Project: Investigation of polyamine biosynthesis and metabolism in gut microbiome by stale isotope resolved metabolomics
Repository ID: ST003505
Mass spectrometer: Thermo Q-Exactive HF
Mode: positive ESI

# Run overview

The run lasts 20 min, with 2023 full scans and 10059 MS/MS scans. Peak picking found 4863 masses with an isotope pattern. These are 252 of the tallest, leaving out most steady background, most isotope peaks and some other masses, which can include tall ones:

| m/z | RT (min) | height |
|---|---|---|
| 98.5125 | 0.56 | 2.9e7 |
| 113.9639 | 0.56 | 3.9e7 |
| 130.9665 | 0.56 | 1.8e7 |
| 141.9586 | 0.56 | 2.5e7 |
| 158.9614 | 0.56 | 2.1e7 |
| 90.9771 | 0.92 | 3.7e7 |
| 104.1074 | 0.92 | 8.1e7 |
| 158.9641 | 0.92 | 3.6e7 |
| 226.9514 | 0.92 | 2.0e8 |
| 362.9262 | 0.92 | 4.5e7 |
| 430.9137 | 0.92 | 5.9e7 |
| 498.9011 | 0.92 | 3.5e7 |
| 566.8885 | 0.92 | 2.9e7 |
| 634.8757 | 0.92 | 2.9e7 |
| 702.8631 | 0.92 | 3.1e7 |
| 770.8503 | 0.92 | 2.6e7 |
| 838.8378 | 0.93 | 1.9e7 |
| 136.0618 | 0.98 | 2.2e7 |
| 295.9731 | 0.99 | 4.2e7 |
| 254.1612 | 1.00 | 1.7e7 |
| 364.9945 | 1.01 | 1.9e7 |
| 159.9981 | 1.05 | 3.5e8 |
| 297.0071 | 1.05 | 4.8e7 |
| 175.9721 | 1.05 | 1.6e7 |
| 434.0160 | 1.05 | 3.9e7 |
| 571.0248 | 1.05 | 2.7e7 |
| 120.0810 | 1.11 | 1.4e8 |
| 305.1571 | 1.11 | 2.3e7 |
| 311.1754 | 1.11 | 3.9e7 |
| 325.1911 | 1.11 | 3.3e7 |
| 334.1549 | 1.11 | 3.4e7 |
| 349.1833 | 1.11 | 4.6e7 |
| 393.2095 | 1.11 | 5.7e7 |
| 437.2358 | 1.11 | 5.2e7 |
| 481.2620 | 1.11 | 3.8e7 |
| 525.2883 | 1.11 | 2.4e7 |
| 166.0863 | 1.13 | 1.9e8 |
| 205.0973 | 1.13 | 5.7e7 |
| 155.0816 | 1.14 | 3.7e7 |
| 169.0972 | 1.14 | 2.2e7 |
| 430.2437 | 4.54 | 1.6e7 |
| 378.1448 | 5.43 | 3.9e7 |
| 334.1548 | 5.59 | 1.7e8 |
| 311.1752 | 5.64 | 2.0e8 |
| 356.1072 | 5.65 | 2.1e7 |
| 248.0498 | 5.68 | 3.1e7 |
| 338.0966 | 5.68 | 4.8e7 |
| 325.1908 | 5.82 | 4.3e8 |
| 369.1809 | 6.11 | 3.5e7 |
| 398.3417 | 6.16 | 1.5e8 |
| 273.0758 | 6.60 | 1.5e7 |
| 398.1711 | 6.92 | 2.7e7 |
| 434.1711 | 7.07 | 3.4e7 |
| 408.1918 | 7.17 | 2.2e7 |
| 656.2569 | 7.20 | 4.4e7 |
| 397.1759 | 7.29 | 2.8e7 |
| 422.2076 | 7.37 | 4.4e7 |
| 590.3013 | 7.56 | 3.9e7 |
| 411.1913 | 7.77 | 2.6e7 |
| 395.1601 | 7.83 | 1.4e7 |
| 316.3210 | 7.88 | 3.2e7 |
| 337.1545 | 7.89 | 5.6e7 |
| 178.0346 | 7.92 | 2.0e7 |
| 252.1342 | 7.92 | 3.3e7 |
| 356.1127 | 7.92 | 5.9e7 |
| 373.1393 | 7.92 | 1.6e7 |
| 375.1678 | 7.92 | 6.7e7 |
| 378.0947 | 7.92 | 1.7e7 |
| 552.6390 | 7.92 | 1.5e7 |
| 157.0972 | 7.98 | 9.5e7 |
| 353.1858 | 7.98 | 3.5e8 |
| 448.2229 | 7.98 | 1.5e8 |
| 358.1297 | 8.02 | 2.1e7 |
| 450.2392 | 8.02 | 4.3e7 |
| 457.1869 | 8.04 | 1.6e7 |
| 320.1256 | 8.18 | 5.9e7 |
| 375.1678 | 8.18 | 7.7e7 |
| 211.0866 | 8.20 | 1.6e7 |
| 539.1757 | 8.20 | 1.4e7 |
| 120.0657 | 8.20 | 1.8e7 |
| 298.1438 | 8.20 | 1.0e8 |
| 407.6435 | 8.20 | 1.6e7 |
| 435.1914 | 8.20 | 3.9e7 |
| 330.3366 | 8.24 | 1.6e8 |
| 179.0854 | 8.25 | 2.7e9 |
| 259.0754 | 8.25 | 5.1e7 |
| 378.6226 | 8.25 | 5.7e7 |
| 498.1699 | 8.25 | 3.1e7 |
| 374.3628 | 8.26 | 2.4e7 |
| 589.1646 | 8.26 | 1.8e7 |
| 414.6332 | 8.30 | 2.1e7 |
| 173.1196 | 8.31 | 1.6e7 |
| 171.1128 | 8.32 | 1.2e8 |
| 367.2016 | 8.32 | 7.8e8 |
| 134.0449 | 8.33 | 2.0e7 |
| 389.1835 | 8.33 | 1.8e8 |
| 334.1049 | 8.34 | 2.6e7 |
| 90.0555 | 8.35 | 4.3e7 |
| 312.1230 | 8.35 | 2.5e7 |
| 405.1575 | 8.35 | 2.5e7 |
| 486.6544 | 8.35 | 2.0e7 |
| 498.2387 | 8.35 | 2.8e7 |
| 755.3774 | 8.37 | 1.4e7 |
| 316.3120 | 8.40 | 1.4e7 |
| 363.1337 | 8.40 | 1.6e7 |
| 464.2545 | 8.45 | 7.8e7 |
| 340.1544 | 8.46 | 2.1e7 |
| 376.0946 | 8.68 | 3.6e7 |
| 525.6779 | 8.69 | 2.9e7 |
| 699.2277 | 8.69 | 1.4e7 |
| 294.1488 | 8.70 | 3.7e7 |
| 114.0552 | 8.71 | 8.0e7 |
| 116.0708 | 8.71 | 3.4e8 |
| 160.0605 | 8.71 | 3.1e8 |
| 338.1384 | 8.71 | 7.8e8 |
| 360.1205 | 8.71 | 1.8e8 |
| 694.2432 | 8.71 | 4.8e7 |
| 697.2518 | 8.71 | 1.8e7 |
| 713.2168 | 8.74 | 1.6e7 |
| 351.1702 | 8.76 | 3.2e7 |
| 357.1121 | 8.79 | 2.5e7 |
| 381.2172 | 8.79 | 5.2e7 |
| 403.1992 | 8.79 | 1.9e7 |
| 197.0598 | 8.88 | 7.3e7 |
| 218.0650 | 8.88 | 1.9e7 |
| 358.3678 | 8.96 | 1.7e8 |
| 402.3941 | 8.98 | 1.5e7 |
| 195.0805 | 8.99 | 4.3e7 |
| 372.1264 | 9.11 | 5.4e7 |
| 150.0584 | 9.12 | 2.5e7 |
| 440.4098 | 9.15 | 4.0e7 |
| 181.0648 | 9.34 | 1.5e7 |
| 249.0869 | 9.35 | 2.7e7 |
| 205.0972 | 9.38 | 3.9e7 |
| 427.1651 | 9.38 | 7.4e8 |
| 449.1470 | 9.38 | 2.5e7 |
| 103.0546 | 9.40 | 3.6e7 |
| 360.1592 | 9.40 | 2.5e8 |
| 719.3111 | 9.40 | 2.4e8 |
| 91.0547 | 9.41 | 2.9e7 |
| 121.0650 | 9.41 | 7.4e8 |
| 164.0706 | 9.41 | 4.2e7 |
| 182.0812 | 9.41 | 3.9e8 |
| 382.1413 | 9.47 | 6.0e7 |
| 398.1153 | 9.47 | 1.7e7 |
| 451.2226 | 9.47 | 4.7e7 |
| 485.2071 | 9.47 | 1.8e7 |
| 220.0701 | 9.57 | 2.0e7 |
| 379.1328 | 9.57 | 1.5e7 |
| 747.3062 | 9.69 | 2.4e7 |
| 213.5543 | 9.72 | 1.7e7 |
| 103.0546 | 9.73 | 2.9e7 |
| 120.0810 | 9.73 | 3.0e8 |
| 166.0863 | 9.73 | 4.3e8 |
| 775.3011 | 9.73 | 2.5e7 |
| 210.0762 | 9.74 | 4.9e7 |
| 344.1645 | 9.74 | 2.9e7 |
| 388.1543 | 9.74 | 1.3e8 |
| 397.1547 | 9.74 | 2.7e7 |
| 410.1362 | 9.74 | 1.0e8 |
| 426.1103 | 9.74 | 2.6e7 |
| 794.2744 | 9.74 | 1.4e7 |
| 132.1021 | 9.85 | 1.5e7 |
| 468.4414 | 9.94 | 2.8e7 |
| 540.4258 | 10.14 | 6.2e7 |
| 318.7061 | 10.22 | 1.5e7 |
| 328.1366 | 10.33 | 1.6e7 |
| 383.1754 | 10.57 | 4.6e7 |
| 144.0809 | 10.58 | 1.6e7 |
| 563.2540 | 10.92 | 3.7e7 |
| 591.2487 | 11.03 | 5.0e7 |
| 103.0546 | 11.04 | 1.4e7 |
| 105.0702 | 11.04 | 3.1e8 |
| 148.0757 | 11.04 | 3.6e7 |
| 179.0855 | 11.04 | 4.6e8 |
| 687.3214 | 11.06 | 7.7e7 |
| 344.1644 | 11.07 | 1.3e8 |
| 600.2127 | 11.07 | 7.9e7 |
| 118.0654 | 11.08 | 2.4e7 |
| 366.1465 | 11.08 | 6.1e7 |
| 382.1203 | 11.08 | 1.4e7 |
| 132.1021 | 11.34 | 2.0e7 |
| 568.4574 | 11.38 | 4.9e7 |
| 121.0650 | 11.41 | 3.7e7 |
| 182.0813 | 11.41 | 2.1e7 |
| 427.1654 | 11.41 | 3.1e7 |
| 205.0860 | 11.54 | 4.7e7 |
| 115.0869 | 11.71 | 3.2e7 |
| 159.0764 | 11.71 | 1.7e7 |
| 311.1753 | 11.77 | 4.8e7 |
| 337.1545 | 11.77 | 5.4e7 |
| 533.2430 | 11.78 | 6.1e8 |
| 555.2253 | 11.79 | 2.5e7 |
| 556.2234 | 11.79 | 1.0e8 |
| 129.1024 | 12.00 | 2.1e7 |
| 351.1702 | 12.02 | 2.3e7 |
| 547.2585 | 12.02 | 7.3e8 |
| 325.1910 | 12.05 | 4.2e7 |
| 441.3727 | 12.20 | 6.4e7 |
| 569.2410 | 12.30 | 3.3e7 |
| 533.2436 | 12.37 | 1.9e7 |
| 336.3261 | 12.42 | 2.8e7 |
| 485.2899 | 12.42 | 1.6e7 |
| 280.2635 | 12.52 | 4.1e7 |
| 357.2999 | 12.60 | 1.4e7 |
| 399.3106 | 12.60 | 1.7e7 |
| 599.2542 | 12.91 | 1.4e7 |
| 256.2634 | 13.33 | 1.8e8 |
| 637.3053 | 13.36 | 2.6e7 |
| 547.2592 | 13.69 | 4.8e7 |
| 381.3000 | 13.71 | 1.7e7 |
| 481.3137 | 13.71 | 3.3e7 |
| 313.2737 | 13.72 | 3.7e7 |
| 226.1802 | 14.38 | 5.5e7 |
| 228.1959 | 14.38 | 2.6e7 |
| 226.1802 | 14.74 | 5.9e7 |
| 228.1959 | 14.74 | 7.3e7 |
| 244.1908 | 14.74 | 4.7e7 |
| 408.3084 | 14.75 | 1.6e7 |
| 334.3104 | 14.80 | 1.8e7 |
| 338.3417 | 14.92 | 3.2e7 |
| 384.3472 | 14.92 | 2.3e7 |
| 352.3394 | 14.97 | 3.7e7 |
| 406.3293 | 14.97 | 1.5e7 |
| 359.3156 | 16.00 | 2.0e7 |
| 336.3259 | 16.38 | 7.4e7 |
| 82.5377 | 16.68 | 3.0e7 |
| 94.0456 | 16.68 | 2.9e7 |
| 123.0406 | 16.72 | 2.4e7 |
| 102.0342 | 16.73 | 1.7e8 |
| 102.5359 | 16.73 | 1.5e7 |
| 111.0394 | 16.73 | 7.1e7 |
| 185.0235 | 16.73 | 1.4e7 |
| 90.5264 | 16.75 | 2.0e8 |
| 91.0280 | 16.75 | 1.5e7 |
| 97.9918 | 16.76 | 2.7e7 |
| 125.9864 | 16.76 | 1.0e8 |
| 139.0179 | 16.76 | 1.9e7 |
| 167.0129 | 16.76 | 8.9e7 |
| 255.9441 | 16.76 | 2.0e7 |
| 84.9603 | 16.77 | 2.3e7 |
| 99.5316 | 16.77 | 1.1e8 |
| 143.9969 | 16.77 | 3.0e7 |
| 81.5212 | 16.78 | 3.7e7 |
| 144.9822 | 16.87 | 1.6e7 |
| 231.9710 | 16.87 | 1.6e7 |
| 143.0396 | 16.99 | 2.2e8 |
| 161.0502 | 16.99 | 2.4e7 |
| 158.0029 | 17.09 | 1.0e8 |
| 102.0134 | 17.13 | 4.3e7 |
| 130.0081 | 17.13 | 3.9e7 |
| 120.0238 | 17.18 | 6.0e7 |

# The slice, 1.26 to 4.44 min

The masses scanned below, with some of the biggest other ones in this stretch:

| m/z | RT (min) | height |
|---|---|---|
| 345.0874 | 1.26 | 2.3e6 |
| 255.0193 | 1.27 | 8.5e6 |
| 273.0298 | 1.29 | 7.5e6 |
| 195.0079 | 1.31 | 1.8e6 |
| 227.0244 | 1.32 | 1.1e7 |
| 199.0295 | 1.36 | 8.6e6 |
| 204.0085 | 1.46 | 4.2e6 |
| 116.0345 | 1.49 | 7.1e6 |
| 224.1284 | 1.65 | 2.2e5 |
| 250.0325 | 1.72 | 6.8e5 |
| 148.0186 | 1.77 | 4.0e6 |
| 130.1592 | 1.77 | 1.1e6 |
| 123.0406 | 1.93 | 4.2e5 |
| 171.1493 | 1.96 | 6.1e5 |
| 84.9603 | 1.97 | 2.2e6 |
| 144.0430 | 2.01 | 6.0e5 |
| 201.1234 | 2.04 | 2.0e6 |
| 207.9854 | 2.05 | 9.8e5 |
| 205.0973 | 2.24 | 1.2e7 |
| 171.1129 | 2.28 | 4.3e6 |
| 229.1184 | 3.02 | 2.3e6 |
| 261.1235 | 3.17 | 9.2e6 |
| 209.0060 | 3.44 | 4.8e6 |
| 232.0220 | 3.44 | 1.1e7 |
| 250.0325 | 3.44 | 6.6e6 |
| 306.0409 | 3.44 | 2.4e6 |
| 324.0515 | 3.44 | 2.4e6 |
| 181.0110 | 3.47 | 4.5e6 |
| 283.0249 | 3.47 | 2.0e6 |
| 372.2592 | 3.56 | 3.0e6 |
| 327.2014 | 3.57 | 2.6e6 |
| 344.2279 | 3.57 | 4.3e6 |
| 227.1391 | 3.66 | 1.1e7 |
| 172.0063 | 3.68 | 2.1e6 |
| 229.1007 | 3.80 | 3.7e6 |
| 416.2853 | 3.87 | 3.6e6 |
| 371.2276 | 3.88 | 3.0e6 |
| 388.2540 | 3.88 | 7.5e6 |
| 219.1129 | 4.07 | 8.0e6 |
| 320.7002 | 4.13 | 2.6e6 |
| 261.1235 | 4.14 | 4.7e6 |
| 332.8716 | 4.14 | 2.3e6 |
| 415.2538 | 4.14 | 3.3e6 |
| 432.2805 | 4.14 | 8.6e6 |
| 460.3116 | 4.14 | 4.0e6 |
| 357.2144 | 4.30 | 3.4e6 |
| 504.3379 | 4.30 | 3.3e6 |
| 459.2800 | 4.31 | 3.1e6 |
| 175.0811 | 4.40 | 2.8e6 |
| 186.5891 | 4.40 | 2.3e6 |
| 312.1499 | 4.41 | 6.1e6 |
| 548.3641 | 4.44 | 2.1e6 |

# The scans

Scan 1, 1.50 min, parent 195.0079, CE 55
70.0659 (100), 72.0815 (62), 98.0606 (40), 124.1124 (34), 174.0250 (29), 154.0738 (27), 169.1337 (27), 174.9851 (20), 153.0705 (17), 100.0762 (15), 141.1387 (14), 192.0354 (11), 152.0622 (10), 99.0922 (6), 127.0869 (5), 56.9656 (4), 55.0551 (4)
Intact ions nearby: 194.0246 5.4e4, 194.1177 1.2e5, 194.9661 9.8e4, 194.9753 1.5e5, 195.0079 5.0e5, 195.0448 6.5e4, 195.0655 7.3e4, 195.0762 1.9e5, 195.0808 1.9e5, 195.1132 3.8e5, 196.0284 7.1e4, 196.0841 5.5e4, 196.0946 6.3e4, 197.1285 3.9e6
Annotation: Unknown. The spectrum may be mixed.

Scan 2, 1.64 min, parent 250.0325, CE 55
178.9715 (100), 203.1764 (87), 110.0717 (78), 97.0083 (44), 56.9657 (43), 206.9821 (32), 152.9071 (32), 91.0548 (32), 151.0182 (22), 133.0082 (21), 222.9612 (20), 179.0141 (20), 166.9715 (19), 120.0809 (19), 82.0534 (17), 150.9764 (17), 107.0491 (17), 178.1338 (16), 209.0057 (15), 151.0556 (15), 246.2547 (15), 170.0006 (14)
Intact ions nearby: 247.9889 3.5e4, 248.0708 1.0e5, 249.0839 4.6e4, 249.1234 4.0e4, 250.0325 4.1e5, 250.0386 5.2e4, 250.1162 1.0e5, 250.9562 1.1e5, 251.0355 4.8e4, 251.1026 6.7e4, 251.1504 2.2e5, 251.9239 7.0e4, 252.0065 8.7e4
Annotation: Unknown.

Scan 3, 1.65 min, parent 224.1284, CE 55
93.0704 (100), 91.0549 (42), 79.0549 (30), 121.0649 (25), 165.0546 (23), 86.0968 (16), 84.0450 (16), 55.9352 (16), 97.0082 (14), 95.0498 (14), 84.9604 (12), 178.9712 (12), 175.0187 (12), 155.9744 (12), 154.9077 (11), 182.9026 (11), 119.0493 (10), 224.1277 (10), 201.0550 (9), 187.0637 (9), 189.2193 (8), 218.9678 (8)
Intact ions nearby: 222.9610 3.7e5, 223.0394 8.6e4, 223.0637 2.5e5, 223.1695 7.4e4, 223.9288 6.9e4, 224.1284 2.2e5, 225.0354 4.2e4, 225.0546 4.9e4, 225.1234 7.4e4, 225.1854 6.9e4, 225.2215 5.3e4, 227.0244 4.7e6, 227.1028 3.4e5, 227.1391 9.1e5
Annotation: Assigned product ions: 93.0704 C7H9+, 91.0549 C7H7+, 79.0549 C6H7+. Composition C12H18NO3+; not identified further.

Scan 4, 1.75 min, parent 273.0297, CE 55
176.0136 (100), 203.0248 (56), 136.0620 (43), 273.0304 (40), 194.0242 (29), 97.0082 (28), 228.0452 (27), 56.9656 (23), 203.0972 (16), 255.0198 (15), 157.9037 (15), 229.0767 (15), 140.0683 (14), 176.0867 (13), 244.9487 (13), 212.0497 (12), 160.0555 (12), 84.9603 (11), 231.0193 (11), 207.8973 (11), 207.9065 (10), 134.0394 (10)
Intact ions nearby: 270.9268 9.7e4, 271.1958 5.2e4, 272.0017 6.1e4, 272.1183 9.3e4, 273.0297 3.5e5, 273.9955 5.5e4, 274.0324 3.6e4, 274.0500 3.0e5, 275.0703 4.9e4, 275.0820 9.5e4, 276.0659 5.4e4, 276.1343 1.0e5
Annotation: Neutral losses: H2O to 255.0198, C2H2O to 231.0193.

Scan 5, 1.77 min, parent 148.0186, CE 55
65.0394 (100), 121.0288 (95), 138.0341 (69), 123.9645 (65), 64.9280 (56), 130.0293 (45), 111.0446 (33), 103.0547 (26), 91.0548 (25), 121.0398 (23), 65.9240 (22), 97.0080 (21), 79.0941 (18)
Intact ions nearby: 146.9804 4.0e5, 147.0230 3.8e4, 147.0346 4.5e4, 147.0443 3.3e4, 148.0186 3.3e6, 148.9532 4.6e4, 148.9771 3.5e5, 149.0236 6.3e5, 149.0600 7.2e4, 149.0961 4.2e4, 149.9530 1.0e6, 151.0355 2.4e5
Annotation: Not annotated.

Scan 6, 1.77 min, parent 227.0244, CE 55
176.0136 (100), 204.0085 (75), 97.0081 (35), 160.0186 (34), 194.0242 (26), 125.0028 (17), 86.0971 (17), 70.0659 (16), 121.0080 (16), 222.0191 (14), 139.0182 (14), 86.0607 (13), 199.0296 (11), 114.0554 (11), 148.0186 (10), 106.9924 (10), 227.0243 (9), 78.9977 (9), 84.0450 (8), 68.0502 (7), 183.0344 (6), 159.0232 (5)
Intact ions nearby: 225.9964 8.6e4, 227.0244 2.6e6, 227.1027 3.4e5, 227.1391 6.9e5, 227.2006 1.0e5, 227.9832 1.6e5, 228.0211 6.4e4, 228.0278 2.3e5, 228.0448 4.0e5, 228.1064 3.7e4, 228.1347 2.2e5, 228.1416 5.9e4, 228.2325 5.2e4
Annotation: Neutral losses: CO to 199.0296. By mass alone: 84.0450 C4H6NO+.

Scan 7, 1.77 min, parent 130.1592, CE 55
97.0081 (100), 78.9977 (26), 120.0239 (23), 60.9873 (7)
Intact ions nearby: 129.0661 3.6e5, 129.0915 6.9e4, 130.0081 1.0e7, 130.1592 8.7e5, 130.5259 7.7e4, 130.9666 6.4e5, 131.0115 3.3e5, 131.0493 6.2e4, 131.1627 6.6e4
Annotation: Best ion formula, uncertain: C8H20N+. Much of the strong signal is not assigned to this ion. The spectrum may be mixed.

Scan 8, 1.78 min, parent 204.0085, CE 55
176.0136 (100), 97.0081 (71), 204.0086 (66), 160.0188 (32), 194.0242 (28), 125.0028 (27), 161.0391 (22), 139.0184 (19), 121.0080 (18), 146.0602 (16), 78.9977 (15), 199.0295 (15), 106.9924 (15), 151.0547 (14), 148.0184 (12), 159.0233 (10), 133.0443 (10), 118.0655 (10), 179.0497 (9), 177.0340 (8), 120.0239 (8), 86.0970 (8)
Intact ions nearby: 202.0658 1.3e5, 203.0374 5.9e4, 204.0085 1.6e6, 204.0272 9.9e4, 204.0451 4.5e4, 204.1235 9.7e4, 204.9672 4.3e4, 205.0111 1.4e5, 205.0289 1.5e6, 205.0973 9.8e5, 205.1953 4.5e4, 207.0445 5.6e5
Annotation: Neutral losses: CO to 176.0136, CO2 to 160.0188.

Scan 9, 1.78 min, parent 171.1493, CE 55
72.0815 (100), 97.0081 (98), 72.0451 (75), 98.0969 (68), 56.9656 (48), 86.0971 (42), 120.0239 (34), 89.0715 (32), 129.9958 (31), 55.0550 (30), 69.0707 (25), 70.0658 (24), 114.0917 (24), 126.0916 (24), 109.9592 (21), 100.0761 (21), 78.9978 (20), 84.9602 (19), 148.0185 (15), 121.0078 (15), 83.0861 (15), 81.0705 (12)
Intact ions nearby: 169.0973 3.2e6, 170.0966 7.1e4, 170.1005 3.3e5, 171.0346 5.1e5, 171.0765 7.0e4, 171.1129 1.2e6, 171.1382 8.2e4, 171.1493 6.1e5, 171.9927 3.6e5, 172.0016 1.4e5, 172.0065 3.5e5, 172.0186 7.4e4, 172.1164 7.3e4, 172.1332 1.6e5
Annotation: Ion C9H19N2O+, likely [M+H]+ of C9H18N2O; structure open. The spectrum may be mixed.

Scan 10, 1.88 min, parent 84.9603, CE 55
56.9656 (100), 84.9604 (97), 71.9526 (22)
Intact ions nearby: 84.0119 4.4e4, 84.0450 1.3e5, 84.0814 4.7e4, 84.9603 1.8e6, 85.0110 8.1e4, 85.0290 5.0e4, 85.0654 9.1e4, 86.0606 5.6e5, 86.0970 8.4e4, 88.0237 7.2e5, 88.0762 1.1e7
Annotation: Reads as inorganic or metal-containing ion.

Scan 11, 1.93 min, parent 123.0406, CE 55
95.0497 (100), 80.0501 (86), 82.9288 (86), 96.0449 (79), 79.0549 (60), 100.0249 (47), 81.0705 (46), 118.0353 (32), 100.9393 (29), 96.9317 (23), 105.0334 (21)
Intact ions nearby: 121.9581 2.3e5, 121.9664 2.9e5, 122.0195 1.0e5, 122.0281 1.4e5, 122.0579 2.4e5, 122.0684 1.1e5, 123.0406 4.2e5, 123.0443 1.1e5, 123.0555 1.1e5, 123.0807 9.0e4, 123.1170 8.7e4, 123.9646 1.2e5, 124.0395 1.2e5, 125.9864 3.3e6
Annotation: No confident match or formula. The spectrum may be mixed.

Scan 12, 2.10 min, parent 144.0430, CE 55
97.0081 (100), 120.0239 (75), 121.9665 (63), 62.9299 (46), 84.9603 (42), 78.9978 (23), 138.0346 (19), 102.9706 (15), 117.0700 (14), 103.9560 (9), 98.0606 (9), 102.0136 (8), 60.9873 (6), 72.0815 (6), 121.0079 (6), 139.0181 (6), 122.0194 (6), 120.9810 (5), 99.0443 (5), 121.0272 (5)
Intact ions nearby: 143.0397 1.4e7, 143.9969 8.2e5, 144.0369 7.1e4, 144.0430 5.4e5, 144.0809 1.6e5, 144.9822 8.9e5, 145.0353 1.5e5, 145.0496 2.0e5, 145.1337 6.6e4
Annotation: By mass alone: 99.0443 C5H7O2+. The spectrum may be mixed.

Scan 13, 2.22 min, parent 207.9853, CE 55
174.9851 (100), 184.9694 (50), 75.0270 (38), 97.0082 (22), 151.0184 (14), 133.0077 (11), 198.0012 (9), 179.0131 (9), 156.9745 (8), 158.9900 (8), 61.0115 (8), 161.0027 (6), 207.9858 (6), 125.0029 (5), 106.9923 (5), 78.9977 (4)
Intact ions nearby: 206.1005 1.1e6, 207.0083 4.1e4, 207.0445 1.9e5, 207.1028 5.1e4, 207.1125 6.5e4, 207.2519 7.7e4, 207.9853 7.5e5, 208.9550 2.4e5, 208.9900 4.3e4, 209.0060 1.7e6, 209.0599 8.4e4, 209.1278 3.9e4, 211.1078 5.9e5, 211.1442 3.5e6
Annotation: Reads as inorganic or metal-containing ion. A better scan would help confirm this.

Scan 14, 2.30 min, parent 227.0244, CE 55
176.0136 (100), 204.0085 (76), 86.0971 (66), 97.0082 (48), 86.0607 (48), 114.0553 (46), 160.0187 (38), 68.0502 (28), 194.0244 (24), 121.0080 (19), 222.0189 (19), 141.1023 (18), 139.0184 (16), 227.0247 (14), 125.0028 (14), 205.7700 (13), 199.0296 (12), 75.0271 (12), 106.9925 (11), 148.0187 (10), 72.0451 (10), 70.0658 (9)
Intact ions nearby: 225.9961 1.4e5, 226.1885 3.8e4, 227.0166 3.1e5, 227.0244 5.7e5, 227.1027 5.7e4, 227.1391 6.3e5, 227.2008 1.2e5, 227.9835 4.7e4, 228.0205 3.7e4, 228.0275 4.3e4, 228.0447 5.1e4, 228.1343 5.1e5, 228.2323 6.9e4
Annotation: By mass alone: 72.0451 C3H6NO+. The spectrum may be mixed.

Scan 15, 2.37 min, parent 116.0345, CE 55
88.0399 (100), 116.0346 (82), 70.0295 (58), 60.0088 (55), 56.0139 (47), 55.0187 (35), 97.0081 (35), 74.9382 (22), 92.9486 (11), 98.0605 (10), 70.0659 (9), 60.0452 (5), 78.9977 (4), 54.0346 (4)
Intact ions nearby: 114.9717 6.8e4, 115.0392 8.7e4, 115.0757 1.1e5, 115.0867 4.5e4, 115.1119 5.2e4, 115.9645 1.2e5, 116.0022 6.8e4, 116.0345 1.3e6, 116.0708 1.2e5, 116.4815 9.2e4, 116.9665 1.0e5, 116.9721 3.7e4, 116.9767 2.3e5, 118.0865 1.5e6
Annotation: Neutral losses: CO to 88.0399, CH2O2 to 70.0295, C2H4O2 to 56.0139. Ion C4H6NO3+, likely [M+H]+ of C4H5NO3; structure open.
Possible structures for C4H5NO3 [M+H]+ (probability): N-Hydroxysuccinimide, O=C1CCC(=O)N1O, p=0.27; other, p=0.73

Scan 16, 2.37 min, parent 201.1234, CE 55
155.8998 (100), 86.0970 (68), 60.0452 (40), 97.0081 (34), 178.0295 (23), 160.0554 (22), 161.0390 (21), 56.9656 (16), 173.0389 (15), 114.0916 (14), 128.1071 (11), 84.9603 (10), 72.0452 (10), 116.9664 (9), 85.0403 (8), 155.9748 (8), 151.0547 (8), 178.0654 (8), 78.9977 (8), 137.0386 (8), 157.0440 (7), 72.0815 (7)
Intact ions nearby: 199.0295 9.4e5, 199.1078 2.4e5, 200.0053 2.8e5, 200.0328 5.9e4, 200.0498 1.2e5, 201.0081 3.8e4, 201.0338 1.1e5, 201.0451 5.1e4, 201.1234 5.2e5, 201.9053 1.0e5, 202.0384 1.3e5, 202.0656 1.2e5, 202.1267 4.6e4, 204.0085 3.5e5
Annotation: Peaks explained: 128.1071 C7H14NO+, 114.0916 C6H12NO+, 86.0970 C5H12N+, 85.0403 C3H5N2O+, 72.0452 C3H6NO+, 60.0452 C2H6NO+. Ion C9H17N2O3+, likely [M+H]+ of C9H16N2O3; structure open. Much of the strong signal is not assigned to this ion.

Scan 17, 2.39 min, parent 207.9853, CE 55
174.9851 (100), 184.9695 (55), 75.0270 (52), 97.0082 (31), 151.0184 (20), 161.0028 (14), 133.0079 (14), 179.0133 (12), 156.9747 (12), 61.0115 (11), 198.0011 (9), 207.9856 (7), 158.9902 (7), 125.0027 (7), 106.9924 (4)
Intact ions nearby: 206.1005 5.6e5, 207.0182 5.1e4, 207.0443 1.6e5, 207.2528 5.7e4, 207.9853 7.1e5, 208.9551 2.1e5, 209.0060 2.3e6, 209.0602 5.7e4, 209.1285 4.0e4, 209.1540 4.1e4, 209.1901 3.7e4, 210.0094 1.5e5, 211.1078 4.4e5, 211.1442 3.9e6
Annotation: Reads as inorganic or metal-containing ion. A better scan would help confirm this.

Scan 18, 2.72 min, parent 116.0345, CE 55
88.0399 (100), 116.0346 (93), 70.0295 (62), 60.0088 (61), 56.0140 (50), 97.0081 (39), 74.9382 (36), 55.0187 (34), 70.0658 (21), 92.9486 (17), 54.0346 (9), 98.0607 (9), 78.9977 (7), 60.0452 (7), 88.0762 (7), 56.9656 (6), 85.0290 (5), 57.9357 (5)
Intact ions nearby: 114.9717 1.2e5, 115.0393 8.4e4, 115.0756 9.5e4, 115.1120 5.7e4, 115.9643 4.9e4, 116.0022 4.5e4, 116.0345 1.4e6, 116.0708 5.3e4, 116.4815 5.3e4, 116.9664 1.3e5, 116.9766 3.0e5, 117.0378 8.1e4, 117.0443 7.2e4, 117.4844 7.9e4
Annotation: Neutral losses: CO to 88.0399, CH2O2 to 70.0295, C2H4O2 to 56.0140. Fragments: 88.0399 C3H6NO2+, 70.0295 C3H4NO+. Ion C4H6NO3+, likely [M+H]+ of C4H5NO3; structure open.
Possible structures for C4H5NO3 [M+H]+ (probability): N-Hydroxysuccinimide, O=C1CCC(=O)N1O, p=0.27; other, p=0.73

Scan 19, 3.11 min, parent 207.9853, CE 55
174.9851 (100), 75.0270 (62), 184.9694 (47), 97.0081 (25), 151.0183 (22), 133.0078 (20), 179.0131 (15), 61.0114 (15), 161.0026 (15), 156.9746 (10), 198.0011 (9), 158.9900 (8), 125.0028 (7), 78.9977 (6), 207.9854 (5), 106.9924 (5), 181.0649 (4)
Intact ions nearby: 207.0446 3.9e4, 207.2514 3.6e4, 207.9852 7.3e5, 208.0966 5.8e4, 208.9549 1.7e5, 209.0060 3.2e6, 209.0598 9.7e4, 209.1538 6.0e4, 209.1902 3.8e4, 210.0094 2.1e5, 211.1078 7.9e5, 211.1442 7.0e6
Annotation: Reads as inorganic or metal-containing ion. A better scan would help confirm this.

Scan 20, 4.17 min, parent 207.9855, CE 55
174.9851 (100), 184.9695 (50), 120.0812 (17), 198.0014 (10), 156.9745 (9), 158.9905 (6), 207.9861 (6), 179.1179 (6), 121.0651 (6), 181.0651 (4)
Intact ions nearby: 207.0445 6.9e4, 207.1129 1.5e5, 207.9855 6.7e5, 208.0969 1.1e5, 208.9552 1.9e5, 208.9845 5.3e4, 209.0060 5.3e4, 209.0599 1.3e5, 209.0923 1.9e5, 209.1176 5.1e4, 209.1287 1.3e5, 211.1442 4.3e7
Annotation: Reads as inorganic or metal-containing ion.

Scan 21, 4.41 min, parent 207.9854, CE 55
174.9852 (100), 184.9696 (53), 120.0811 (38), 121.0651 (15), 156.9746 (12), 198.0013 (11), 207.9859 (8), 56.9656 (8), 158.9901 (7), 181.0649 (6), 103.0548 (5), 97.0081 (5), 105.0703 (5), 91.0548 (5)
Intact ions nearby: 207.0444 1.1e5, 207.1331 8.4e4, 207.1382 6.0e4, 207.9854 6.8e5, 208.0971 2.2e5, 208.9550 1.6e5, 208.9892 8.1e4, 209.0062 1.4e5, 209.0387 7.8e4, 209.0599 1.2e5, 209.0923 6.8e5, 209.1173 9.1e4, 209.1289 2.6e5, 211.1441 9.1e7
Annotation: Reads as inorganic or metal-containing ion. A better scan would help confirm this.

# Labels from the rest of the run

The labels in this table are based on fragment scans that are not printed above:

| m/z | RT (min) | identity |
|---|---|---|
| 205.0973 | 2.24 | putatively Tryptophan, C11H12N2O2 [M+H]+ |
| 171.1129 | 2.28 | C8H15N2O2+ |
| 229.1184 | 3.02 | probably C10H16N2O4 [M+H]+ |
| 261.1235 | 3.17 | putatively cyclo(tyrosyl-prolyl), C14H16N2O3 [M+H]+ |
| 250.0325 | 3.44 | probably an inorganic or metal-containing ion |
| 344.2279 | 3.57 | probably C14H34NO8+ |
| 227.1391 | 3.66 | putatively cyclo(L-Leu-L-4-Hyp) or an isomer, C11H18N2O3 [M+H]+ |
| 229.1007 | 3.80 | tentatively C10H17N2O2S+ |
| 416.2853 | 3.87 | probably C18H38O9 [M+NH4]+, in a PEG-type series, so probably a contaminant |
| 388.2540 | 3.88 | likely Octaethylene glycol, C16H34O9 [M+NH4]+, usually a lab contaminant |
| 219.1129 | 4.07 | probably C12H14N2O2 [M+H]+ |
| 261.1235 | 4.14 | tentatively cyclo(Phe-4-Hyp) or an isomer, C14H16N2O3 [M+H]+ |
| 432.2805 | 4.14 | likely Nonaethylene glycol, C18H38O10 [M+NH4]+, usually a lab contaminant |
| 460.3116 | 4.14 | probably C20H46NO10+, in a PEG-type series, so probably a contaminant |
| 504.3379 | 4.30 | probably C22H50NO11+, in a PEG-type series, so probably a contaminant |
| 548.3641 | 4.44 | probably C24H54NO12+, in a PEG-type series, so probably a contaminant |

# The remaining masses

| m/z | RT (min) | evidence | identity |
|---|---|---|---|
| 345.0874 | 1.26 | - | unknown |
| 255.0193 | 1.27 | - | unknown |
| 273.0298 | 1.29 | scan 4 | unknown |
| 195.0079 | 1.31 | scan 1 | unknown |
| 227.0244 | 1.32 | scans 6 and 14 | unknown |
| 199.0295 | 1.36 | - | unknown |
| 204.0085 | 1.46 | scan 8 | unknown |
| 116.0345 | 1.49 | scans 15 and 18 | probably C4H5NO3 [M+H]+ |
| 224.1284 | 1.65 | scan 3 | C12H18NO3+ |
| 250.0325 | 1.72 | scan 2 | unknown |
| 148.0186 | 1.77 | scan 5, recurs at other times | unknown (perhaps background, or a peak's tail) |
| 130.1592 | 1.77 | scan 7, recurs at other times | tentatively C8H20N+ (the spectrum may be mixed) (perhaps background, or a peak's tail) |
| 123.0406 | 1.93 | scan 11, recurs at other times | unknown (perhaps background, or a peak's tail) |
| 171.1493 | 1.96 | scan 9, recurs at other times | probably C9H18N2O [M+H]+ (the spectrum may be mixed) (perhaps background, or a peak's tail) |
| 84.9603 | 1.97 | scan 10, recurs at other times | probably an inorganic or metal-containing ion (perhaps background, or a peak's tail) |
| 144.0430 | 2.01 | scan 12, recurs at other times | unknown (perhaps background, or a peak's tail) |
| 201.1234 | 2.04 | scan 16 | probably C9H16N2O3 [M+H]+ (the spectrum may be mixed) |
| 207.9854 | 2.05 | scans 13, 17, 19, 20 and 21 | probably an inorganic or metal-containing ion |
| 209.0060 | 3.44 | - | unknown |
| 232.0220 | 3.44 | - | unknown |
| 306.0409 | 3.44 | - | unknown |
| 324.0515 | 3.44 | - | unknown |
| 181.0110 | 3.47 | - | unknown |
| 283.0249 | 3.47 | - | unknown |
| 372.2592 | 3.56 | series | likely a PEG-type polymer or detergent, in a series with steps of C2H4O |
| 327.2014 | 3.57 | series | likely a PEG-type polymer or detergent, in a series with steps of C2H4O |
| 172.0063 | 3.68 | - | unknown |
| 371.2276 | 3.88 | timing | probably [M+H]+ of the molecule that gives 388.2540 (likely Octaethylene glycol), usually a lab contaminant |
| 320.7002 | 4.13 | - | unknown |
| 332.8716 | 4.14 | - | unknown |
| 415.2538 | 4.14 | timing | probably [M+H]+ of the molecule that gives 432.2805 (likely Nonaethylene glycol), usually a lab contaminant |
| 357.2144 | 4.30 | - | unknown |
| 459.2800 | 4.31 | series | likely a PEG-type polymer or detergent, in a series with steps of C2H4O |
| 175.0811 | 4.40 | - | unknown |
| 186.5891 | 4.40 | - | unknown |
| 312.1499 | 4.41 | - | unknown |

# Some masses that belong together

- At 3.88 min, 2 masses probably come from one molecule, likely Octaethylene glycol (C16H34O9), usually a lab contaminant: 388.2540 [M+NH4]+ and 371.2276 [M+H]+.
- At 4.14 min, 2 masses probably come from one molecule, likely Nonaethylene glycol (C18H38O10), usually a lab contaminant: 432.2805 [M+NH4]+ and 415.2538 [M+H]+.